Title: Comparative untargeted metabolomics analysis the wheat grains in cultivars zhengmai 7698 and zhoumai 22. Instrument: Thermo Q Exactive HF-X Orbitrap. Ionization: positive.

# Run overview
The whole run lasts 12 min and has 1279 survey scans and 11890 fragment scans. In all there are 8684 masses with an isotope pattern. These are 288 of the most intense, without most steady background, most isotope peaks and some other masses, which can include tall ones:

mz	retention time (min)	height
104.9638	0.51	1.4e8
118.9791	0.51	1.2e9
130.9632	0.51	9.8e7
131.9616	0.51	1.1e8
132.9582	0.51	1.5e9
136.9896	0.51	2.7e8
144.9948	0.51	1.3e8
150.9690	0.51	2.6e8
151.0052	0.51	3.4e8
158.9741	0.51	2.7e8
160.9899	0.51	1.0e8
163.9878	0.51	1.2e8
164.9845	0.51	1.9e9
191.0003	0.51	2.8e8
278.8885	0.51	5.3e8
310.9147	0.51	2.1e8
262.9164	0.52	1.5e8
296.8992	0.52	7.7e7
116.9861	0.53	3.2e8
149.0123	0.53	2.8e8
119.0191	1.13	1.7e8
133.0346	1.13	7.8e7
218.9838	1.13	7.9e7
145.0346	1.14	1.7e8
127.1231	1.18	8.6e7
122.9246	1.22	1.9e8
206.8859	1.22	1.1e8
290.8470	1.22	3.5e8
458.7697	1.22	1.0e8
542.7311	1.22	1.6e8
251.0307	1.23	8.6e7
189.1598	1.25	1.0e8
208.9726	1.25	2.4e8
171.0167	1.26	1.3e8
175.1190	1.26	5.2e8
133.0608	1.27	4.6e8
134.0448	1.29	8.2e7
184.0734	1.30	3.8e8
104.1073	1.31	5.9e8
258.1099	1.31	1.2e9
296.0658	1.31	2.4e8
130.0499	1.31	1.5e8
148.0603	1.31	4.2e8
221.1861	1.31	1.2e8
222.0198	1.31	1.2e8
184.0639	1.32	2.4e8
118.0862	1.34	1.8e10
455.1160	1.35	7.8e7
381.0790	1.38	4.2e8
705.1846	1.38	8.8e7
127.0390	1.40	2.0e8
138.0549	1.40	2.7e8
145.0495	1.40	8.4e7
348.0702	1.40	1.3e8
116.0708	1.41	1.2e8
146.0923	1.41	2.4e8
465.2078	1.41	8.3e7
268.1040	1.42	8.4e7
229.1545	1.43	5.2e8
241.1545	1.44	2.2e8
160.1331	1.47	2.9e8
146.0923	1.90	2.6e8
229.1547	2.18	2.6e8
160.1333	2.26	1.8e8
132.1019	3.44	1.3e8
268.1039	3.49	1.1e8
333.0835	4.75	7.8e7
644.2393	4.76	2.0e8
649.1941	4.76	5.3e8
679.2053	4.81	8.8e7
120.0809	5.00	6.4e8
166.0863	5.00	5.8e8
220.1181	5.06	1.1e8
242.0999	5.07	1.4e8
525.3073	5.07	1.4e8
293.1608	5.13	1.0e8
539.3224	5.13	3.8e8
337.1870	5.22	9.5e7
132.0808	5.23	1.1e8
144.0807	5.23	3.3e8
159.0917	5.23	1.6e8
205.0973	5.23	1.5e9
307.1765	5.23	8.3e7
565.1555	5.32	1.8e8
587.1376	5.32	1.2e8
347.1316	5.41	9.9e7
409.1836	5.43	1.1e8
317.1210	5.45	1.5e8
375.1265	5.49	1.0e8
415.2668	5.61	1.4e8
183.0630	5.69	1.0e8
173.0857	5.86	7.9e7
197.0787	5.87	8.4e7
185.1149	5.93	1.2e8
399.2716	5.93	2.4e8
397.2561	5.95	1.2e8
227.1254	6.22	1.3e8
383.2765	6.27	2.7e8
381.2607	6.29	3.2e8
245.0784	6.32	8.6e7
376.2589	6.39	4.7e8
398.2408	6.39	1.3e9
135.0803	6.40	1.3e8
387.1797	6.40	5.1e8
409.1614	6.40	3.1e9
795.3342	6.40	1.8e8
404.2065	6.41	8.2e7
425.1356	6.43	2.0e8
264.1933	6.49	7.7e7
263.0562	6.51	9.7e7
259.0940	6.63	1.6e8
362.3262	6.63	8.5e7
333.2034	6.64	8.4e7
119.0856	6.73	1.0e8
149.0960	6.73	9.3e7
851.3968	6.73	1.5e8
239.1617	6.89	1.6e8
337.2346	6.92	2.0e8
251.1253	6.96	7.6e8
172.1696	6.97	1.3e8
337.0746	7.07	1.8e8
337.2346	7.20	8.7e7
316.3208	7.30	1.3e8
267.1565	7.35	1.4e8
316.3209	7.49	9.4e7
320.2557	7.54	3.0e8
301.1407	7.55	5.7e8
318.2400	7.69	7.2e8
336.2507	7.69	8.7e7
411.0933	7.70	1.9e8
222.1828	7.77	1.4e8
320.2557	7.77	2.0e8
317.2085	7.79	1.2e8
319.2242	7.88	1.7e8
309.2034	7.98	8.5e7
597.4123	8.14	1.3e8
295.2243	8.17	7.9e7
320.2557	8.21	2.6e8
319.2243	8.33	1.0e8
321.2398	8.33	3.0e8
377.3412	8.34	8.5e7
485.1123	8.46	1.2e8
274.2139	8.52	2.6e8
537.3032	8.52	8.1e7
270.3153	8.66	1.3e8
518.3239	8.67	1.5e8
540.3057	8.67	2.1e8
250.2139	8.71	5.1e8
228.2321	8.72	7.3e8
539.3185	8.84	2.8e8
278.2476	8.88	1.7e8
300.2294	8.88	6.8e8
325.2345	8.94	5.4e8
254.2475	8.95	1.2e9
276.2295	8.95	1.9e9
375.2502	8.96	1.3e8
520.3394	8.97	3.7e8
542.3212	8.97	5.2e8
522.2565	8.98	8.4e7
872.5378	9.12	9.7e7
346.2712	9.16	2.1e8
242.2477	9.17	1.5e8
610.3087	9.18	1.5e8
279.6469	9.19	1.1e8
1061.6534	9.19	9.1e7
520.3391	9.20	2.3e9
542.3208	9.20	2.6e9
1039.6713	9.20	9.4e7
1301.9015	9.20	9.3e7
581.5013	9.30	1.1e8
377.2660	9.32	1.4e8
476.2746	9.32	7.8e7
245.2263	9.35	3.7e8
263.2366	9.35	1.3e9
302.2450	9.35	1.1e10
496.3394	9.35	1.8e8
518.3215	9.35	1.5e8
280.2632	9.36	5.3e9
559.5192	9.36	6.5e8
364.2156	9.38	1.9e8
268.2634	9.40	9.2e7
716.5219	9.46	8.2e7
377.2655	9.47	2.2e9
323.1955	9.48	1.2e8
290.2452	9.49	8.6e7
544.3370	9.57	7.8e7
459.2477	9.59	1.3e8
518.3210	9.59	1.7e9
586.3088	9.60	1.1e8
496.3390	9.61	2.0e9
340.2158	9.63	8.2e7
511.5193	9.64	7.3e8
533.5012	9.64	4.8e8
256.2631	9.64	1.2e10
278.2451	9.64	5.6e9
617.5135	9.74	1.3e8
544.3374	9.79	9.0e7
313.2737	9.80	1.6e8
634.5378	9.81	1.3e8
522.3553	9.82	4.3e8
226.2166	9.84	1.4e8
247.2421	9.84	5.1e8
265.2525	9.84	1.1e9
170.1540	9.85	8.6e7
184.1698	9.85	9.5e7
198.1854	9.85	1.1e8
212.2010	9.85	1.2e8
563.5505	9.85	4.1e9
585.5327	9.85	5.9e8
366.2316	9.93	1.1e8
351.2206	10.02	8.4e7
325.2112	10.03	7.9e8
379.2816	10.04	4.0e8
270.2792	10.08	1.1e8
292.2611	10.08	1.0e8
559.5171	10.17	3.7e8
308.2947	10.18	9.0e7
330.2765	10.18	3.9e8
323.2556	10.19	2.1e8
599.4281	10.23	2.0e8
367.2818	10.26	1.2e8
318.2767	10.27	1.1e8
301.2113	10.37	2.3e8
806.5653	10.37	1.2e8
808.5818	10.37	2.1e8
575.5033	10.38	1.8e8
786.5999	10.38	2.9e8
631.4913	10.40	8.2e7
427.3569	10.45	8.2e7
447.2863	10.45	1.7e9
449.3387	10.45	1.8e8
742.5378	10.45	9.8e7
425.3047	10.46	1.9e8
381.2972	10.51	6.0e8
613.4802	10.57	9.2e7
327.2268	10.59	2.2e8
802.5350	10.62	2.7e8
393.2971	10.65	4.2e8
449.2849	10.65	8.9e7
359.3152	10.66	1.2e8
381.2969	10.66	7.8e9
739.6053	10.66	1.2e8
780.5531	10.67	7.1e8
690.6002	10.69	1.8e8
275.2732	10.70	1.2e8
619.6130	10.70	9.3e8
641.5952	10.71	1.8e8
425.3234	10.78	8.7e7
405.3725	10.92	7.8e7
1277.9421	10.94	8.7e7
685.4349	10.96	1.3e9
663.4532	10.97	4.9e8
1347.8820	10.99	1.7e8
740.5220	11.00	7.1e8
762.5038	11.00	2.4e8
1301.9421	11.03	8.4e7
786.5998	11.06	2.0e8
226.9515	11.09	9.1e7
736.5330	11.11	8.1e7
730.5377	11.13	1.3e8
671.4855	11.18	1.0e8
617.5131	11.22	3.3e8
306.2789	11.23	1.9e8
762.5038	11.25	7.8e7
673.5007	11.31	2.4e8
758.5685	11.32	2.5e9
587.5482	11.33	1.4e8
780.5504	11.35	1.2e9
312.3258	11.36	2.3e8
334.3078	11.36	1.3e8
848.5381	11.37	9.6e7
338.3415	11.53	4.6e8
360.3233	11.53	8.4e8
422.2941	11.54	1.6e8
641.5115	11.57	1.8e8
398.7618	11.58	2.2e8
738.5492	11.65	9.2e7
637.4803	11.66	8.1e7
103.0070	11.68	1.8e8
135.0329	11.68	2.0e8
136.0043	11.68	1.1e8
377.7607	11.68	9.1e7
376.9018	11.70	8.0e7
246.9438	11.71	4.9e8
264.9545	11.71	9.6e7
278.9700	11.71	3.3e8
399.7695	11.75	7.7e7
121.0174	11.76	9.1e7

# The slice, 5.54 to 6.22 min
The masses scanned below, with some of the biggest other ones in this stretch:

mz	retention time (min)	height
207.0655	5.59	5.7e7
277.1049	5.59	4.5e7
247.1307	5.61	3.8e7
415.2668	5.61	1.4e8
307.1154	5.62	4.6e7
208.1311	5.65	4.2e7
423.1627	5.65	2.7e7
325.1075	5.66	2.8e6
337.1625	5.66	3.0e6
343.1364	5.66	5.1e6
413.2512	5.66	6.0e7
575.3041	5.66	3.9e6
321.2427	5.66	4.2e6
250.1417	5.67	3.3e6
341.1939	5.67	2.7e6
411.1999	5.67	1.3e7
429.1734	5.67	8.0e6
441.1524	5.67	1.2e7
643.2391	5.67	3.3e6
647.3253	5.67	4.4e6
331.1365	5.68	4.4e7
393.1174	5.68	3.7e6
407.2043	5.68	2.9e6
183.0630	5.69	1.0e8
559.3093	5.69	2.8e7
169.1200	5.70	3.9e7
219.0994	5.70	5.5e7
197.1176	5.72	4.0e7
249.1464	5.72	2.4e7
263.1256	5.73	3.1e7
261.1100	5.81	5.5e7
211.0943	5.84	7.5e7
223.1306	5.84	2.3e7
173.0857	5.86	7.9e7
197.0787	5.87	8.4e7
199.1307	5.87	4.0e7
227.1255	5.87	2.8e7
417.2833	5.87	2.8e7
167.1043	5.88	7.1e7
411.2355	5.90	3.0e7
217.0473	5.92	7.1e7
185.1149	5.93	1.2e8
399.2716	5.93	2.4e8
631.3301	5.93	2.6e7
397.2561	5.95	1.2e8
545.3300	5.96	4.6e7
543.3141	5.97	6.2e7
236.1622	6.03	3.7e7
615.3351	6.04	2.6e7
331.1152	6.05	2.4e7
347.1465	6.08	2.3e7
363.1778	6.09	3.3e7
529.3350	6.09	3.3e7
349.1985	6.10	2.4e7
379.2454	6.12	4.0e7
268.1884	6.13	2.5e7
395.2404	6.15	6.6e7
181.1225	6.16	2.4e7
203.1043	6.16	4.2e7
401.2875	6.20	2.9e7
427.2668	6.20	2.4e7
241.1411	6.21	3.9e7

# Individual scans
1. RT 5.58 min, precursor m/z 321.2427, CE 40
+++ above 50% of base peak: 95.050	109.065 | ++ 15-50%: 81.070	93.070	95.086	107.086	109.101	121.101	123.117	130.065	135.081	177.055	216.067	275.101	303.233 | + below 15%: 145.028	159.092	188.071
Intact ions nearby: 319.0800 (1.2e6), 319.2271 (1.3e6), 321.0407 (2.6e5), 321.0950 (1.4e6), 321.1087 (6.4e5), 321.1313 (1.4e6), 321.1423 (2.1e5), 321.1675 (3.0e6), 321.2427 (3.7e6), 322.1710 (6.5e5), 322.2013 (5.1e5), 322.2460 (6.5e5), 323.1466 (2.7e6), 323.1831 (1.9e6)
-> Likely formula C20H32O3 ([M+H]+, ion C20H33O3+). The spectrum may be mixed.
Peak assignments: 303.233 C20H31O2+; 135.081 C9H11O+; 123.117 C9H15+; 121.101 C9H13+; 109.101 C8H13+; 109.065 C7H9O+; 107.086 C8H11+; 95.086 C7H11+; 95.050 C6H7O+; 93.070 C7H9+; 81.070 C6H9+

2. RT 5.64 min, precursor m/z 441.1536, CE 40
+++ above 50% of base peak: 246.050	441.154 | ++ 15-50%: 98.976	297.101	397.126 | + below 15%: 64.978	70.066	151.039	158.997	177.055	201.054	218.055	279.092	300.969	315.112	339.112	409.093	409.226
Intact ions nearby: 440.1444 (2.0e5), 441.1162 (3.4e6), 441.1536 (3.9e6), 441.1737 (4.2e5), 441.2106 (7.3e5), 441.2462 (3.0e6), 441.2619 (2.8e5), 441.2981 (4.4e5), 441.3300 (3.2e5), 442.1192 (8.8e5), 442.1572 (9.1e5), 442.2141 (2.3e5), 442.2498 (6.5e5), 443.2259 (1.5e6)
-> Fragments with one fitting formula: 70.066 C4H8N+. The spectrum may be mixed.

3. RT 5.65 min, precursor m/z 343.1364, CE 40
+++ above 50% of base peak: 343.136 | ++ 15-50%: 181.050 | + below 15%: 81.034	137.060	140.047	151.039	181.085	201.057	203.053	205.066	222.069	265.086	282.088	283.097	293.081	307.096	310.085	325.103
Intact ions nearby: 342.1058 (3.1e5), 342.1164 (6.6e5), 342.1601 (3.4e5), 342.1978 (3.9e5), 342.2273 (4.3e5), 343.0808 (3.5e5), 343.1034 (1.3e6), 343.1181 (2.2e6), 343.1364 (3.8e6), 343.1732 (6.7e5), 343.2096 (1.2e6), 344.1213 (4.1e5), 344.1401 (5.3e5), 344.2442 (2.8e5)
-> Likely formula C14H24O8 ([M+Na]+, ion C14H24NaO8+).
Peak assignments: 343.136 C14H24NaO8+ (precursor); 203.053 C6H12NaO6+; 181.085 C8H14NaO3+; 181.050 C9H9O4+; 151.039 C8H7O3+; 137.060 C8H9O2+; 81.034 C5H5O+

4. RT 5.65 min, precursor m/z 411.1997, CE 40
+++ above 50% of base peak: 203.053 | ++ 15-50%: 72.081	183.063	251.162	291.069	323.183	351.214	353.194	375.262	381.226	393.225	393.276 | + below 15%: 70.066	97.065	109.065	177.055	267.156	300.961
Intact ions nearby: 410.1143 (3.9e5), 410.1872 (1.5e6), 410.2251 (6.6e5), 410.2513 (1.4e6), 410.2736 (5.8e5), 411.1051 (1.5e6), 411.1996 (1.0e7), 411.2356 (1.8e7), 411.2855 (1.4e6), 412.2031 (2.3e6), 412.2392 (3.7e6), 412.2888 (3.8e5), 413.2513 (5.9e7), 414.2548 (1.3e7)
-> Fragments with one fitting formula: 109.065 C7H9O+, 72.081 C4H10N+, 70.066 C4H8N+. The spectrum may be mixed.

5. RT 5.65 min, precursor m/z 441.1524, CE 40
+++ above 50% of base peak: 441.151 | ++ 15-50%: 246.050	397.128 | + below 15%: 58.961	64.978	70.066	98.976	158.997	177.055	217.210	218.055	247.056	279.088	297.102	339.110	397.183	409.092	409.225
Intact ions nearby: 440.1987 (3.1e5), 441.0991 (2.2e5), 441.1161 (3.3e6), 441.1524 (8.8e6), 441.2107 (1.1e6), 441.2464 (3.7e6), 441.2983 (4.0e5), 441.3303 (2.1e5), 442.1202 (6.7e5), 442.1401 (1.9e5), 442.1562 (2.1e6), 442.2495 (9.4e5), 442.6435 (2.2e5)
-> Fragments with one fitting formula: 70.066 C4H8N+. The spectrum may be mixed.

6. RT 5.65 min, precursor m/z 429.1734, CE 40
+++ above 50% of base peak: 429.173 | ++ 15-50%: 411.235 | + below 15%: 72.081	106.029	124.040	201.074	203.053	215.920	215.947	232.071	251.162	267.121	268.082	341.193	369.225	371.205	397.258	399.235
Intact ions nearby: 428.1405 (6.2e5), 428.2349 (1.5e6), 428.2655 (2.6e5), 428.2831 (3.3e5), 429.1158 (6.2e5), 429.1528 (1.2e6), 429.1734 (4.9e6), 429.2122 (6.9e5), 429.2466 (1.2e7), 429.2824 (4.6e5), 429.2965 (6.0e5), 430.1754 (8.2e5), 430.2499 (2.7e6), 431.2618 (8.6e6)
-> Neutral losses: C6H10O5 to 267.121. Fragments with one fitting formula: 124.040 C6H6NO2+, 72.081 C4H10N+. The spectrum may be mixed.

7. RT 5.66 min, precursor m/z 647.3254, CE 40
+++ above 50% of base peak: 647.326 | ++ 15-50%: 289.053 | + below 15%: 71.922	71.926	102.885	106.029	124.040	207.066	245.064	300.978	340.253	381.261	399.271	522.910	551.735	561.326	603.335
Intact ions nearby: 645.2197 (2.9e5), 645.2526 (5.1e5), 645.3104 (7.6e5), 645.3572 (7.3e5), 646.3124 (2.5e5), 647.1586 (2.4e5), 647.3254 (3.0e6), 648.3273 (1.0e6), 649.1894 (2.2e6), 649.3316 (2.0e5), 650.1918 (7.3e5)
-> Neutral losses: C3H2O3 to 561.326. Fragments with one fitting formula: 124.040 C6H6NO2+.

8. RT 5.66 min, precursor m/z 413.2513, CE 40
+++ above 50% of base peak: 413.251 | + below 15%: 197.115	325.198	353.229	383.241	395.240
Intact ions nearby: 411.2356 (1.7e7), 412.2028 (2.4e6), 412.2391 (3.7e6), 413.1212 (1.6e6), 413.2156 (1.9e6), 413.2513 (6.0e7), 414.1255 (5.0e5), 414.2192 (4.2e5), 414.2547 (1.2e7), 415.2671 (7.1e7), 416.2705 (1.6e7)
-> Likely formula C20H38O7 ([M+Na]+, ion C20H38NaO7+).
Peak assignments: 413.251 C20H38NaO7+ (precursor); 395.240 C20H36NaO6+; 383.241 C19H36NaO6+; 325.198 C16H30NaO5+; 197.115 C9H18NaO3+

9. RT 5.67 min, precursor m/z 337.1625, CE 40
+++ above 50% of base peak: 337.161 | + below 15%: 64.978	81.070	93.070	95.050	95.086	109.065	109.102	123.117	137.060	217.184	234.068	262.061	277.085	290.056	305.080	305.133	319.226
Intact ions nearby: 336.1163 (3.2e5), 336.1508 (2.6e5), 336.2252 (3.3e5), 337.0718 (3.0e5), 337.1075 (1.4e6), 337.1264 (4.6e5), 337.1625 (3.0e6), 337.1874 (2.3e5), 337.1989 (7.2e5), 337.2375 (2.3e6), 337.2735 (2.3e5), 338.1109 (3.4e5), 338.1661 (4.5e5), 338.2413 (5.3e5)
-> Tentative composition C16H26NaO6+. This spectrum alone may not be enough to confirm it. The spectrum may be mixed.
Peak assignments: 337.161 C16H26NaO6+ (precursor); 137.060 C8H9O2+; 123.117 C9H15+; 109.102 C8H13+; 109.065 C7H9O+; 95.086 C7H11+; 95.050 C6H7O+; 93.070 C7H9+; 81.070 C6H9+

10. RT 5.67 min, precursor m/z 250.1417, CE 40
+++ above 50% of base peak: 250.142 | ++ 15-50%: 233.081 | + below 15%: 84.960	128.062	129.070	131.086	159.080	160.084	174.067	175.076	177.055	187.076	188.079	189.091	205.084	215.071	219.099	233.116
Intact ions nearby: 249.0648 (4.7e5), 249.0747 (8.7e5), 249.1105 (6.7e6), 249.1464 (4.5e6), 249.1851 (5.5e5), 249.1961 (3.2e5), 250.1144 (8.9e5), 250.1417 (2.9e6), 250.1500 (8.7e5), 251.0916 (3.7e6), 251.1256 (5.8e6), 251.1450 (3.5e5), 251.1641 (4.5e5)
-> Tentative composition C12H21NNaO3+. Another ion of the same compound would help confirm this.

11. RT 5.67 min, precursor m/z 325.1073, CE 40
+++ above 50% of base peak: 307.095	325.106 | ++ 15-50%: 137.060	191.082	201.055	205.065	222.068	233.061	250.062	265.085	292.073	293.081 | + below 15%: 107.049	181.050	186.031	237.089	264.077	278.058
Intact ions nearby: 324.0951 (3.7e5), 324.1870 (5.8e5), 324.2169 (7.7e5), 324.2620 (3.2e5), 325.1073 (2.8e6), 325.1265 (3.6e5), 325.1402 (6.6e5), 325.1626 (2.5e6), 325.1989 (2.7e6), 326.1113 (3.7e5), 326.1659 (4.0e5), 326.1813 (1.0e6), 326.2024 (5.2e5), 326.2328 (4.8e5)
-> Composition C19H17O5+; not identified further. The spectrum may be mixed.
Peak assignments: 325.106 C19H17O5+ (precursor); 293.081 C18H13O4+; 292.073 C18H12O4+•; 278.058 C17H10O4+•; 265.085 C17H13O3+; 250.062 C16H10O3+•; 233.061 C16H9O2+; 222.068 C15H10O2+•; 205.065 C15H9O+; 201.055 C12H9O3+; 186.031 C11H6O3+•; 181.050 C9H9O4+; 137.060 C8H9O2+; 107.049 C7H7O+
Possible structures (probability): 0.10 COc1cc(-c2cc3cc(C=CC=O)cc(OC)c3o2)ccc1O as [M+H]+; 0.05 Decarboxylated 8,5'-diferulic acid, COc1cc(C=Cc2cc(C=CC(=O)O)cc(OC)c2O)ccc1O as [M+H-H2O]+; 0.85 not listed

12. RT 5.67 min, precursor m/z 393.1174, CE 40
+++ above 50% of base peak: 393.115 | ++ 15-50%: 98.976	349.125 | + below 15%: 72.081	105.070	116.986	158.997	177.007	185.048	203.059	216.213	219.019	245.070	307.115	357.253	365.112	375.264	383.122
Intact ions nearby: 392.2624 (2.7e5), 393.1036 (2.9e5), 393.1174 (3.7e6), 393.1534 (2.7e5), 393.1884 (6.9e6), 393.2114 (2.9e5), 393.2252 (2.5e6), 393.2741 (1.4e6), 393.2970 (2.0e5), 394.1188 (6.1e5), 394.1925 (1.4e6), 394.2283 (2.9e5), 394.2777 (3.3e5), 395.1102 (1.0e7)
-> Fragments with one fitting formula: 105.070 C8H9+, 72.081 C4H10N+. The spectrum may be mixed.

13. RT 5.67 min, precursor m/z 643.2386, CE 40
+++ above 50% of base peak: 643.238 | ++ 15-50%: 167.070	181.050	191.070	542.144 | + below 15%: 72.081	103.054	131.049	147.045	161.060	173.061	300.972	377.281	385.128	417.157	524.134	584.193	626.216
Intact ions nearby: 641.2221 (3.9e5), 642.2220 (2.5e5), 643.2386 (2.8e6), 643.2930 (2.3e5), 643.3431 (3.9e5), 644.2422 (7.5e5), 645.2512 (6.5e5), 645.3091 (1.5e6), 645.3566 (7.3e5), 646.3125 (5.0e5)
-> Likely formula C33H38O13 ([M+H]+, ion C33H39O13+).
Peak assignments: 643.238 C33H39O13+ (precursor); 584.193 C30H32O12+•; 542.144 C27H26O12+•; 524.134 C27H24O11+•; 417.157 C22H25O8+; 385.128 C21H21O7+; 191.070 C11H11O3+; 181.050 C9H9O4+; 173.061 C11H9O2+; 167.070 C9H11O3+; 161.060 C10H9O2+; 147.045 C9H7O2+; 131.049 C9H7O+; 103.054 C8H7+

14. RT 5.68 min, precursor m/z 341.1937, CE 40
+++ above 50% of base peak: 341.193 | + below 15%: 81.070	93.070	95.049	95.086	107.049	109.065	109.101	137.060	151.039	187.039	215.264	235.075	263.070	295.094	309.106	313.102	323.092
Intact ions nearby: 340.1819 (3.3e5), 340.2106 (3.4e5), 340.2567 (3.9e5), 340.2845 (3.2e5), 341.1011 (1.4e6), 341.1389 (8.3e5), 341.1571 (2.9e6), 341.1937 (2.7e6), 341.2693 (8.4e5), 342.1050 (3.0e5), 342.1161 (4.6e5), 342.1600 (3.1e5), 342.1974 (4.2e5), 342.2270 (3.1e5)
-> Tentative composition C16H30NaO6+. This spectrum alone may not be enough to confirm it. The spectrum may be mixed.

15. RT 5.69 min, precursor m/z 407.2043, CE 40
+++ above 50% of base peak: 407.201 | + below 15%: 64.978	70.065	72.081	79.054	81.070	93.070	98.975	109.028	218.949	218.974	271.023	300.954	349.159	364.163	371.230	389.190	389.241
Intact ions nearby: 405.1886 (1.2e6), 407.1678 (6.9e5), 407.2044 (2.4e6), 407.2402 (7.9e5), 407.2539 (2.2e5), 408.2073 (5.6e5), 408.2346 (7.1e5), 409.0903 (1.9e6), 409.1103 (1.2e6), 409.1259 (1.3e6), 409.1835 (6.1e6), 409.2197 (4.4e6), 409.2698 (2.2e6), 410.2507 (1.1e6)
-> Fragments with one fitting formula: 93.070 C7H9+, 81.070 C6H9+, 79.054 C6H7+, 72.081 C4H10N+, 70.065 C4H8N+.

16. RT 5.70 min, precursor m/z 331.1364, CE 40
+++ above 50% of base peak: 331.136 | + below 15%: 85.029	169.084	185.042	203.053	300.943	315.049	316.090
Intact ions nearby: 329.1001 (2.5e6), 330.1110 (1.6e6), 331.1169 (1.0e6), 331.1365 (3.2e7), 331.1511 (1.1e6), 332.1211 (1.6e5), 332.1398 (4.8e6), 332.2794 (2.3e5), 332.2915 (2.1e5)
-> Likely formula C13H24O8 ([M+Na]+, ion C13H24NaO8+). Class: Fatty Acyls.
Peak assignments: 331.136 C13H24NaO8+ (precursor); 203.053 C6H12NaO6+; 185.042 C6H10NaO5+; 169.084 C7H14NaO3+; 85.029 C4H5O2+

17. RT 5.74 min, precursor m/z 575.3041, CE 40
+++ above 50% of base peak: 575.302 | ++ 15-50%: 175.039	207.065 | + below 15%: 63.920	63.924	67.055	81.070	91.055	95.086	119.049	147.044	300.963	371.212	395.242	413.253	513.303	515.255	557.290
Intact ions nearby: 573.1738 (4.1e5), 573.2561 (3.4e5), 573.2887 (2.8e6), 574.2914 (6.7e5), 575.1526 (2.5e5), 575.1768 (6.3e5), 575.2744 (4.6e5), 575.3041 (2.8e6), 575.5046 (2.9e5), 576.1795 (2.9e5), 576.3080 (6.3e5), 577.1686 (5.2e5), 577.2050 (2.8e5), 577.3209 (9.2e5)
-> Tentative formulas, best first: C32H47O7S+ 0.35. Neutral losses: C6H10O5 to 413.253, C6H12O6 to 395.242. Fragments with one fitting formula: 95.086 C7H11+, 91.055 C7H7+, 81.070 C6H9+, 67.055 C5H7+.

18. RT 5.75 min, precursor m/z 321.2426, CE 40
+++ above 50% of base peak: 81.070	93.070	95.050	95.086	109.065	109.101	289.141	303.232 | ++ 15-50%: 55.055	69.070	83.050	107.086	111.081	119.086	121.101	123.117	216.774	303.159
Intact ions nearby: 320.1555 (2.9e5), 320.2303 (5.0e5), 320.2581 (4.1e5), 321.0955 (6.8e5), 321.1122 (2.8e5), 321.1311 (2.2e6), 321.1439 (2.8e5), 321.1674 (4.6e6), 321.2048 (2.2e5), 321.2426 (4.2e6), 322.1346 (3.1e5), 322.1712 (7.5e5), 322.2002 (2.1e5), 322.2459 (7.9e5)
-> Likely formula C20H32O3 ([M+H]+, ion C20H33O3+). The spectrum may be mixed.
Peak assignments: 303.232 C20H31O2+; 123.117 C9H15+; 121.101 C9H13+; 119.086 C9H11+; 111.081 C7H11O+; 109.101 C8H13+; 109.065 C7H9O+; 107.086 C8H11+; 95.086 C7H11+; 95.050 C6H7O+; 93.070 C7H9+; 83.050 C5H7O+; 81.070 C6H9+; 69.070 C5H9+; 55.055 C4H7+

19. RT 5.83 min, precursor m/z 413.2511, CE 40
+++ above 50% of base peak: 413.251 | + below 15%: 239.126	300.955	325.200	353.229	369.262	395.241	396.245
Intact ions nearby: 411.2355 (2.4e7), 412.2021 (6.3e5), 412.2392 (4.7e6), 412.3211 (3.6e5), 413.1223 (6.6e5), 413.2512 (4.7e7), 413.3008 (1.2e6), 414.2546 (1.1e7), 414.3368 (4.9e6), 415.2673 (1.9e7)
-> Likely formula C20H38O7 ([M+Na]+, ion C20H38NaO7+).
Peak assignments: 413.251 C20H38NaO7+ (precursor); 395.241 C20H36NaO6+; 369.262 C19H38NaO5+; 353.229 C18H34NaO5+; 325.200 C16H30NaO5+; 239.126 C11H20NaO4+

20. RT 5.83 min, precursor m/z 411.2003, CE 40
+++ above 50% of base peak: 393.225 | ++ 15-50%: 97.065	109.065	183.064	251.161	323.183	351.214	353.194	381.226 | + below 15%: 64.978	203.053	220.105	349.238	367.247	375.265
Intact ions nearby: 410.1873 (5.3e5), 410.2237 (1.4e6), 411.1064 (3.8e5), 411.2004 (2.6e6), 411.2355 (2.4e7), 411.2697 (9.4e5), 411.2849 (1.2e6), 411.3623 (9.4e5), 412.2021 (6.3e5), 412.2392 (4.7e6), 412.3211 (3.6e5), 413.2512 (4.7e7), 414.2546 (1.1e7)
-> Fragments with one fitting formula: 109.065 C7H9O+, 97.065 C6H9O+. The spectrum may be mixed.

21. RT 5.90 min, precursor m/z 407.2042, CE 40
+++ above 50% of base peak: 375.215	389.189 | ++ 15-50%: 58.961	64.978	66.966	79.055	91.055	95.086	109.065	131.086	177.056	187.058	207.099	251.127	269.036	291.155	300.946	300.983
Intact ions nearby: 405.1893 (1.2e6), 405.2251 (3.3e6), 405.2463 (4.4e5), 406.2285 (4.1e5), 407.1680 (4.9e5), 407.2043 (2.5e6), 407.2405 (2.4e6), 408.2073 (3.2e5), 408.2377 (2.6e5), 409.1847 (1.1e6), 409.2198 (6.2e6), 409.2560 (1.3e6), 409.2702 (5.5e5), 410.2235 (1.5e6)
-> Fragments with one fitting formula: 131.086 C10H11+, 109.065 C7H9O+, 95.086 C7H11+, 91.055 C7H7+, 79.055 C6H7+. The spectrum may be mixed.

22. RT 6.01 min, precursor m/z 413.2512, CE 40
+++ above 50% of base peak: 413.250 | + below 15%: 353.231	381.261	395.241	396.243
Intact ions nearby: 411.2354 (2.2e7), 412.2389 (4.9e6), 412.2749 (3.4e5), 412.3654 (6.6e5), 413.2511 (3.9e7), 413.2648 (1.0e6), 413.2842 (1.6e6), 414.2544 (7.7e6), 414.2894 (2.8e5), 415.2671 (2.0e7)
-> Likely formula C20H38O7 ([M+Na]+, ion C20H38NaO7+).
Peak assignments: 413.250 C20H38NaO7+ (precursor); 395.241 C20H36NaO6+; 353.231 C18H34NaO5+

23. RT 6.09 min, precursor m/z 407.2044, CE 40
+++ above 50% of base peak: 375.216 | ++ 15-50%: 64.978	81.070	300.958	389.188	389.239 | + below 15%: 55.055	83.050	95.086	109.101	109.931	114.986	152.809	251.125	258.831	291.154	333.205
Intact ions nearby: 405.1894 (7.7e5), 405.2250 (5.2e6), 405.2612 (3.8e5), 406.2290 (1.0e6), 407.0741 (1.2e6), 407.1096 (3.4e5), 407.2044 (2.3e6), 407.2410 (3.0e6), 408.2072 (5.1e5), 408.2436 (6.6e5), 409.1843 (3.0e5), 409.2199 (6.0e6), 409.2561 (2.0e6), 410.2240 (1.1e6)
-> Tentative composition C20H32NaO7+. The spectrum may be mixed.

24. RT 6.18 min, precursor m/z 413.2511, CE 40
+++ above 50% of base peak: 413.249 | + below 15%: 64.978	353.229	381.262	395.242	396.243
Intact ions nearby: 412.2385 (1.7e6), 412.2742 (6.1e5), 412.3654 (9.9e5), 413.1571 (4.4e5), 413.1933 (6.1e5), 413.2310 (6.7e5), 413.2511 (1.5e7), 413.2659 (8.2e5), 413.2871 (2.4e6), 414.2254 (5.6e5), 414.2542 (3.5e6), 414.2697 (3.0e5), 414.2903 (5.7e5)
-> Tentative formulas, best first: C20H38NaO7+ 0.63; C26H37O2S+ 0.12. The first would be C20H38O7 as [M+Na]+. Neutral losses: H2O to 395.242.

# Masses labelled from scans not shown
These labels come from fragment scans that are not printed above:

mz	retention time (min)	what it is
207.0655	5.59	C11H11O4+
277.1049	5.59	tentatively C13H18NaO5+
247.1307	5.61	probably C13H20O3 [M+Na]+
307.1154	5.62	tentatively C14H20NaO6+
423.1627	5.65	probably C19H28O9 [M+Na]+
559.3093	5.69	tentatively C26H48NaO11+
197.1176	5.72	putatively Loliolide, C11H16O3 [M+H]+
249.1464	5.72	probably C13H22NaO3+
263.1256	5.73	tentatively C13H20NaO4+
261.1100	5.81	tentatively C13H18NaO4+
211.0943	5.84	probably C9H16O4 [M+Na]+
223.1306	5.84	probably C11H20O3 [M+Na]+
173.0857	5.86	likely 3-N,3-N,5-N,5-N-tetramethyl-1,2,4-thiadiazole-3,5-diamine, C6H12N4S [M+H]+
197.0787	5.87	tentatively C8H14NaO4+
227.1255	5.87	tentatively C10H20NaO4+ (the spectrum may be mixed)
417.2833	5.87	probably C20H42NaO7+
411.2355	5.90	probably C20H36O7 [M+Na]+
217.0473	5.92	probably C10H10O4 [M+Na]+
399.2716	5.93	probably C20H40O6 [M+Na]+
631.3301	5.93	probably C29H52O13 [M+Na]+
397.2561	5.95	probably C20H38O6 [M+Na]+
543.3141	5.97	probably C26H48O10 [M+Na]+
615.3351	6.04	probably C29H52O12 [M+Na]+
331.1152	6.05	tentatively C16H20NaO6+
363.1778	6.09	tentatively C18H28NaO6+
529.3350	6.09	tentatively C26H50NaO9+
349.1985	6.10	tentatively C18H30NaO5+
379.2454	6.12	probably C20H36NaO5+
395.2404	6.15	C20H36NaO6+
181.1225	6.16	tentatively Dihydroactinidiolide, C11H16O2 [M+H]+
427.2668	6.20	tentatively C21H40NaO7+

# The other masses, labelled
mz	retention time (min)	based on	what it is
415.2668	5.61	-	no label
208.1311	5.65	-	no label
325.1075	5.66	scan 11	C19H17O5+ (the spectrum may be mixed)
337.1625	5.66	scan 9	tentatively C16H26NaO6+ (the spectrum may be mixed)
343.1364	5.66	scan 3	probably C14H24O8 [M+Na]+
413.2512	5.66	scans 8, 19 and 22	probably C20H38O7 [M+Na]+
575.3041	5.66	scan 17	no label
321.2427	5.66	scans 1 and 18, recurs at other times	probably C20H32O3 [M+H]+ (the spectrum may be mixed) (perhaps background, or a peak's tail)
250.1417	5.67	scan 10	tentatively C12H21NNaO3+
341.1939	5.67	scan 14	tentatively C16H30NaO6+ (the spectrum may be mixed)
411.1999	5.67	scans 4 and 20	no label
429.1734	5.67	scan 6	no label
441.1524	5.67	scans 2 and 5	no label
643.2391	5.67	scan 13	probably C33H38O13 [M+H]+
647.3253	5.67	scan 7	no label
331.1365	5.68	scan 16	probably C13H24O8 [M+Na]+
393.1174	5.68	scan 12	no label
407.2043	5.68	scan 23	tentatively C20H32NaO7+ (the spectrum may be mixed)
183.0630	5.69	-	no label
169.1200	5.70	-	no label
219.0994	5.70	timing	probably [M+Na]+ of the molecule that gives 197.1176 (putatively Loliolide)
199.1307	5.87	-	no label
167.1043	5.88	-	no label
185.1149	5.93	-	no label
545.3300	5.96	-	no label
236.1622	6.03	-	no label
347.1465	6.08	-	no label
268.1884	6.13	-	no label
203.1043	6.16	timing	probably [M+Na]+ of the molecule that gives 181.1225 (tentatively Dihydroactinidiolide)
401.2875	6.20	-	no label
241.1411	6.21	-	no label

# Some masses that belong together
- At 5.72 min, 2 masses probably come from one molecule, putatively Loliolide (C11H16O3): 197.1176 [M+H]+ and 219.0994 [M+Na]+.
- At 6.16 min, 2 masses probably come from one molecule, tentatively Dihydroactinidiolide (C11H16O2): 181.1225 [M+H]+ and 203.1043 [M+Na]+.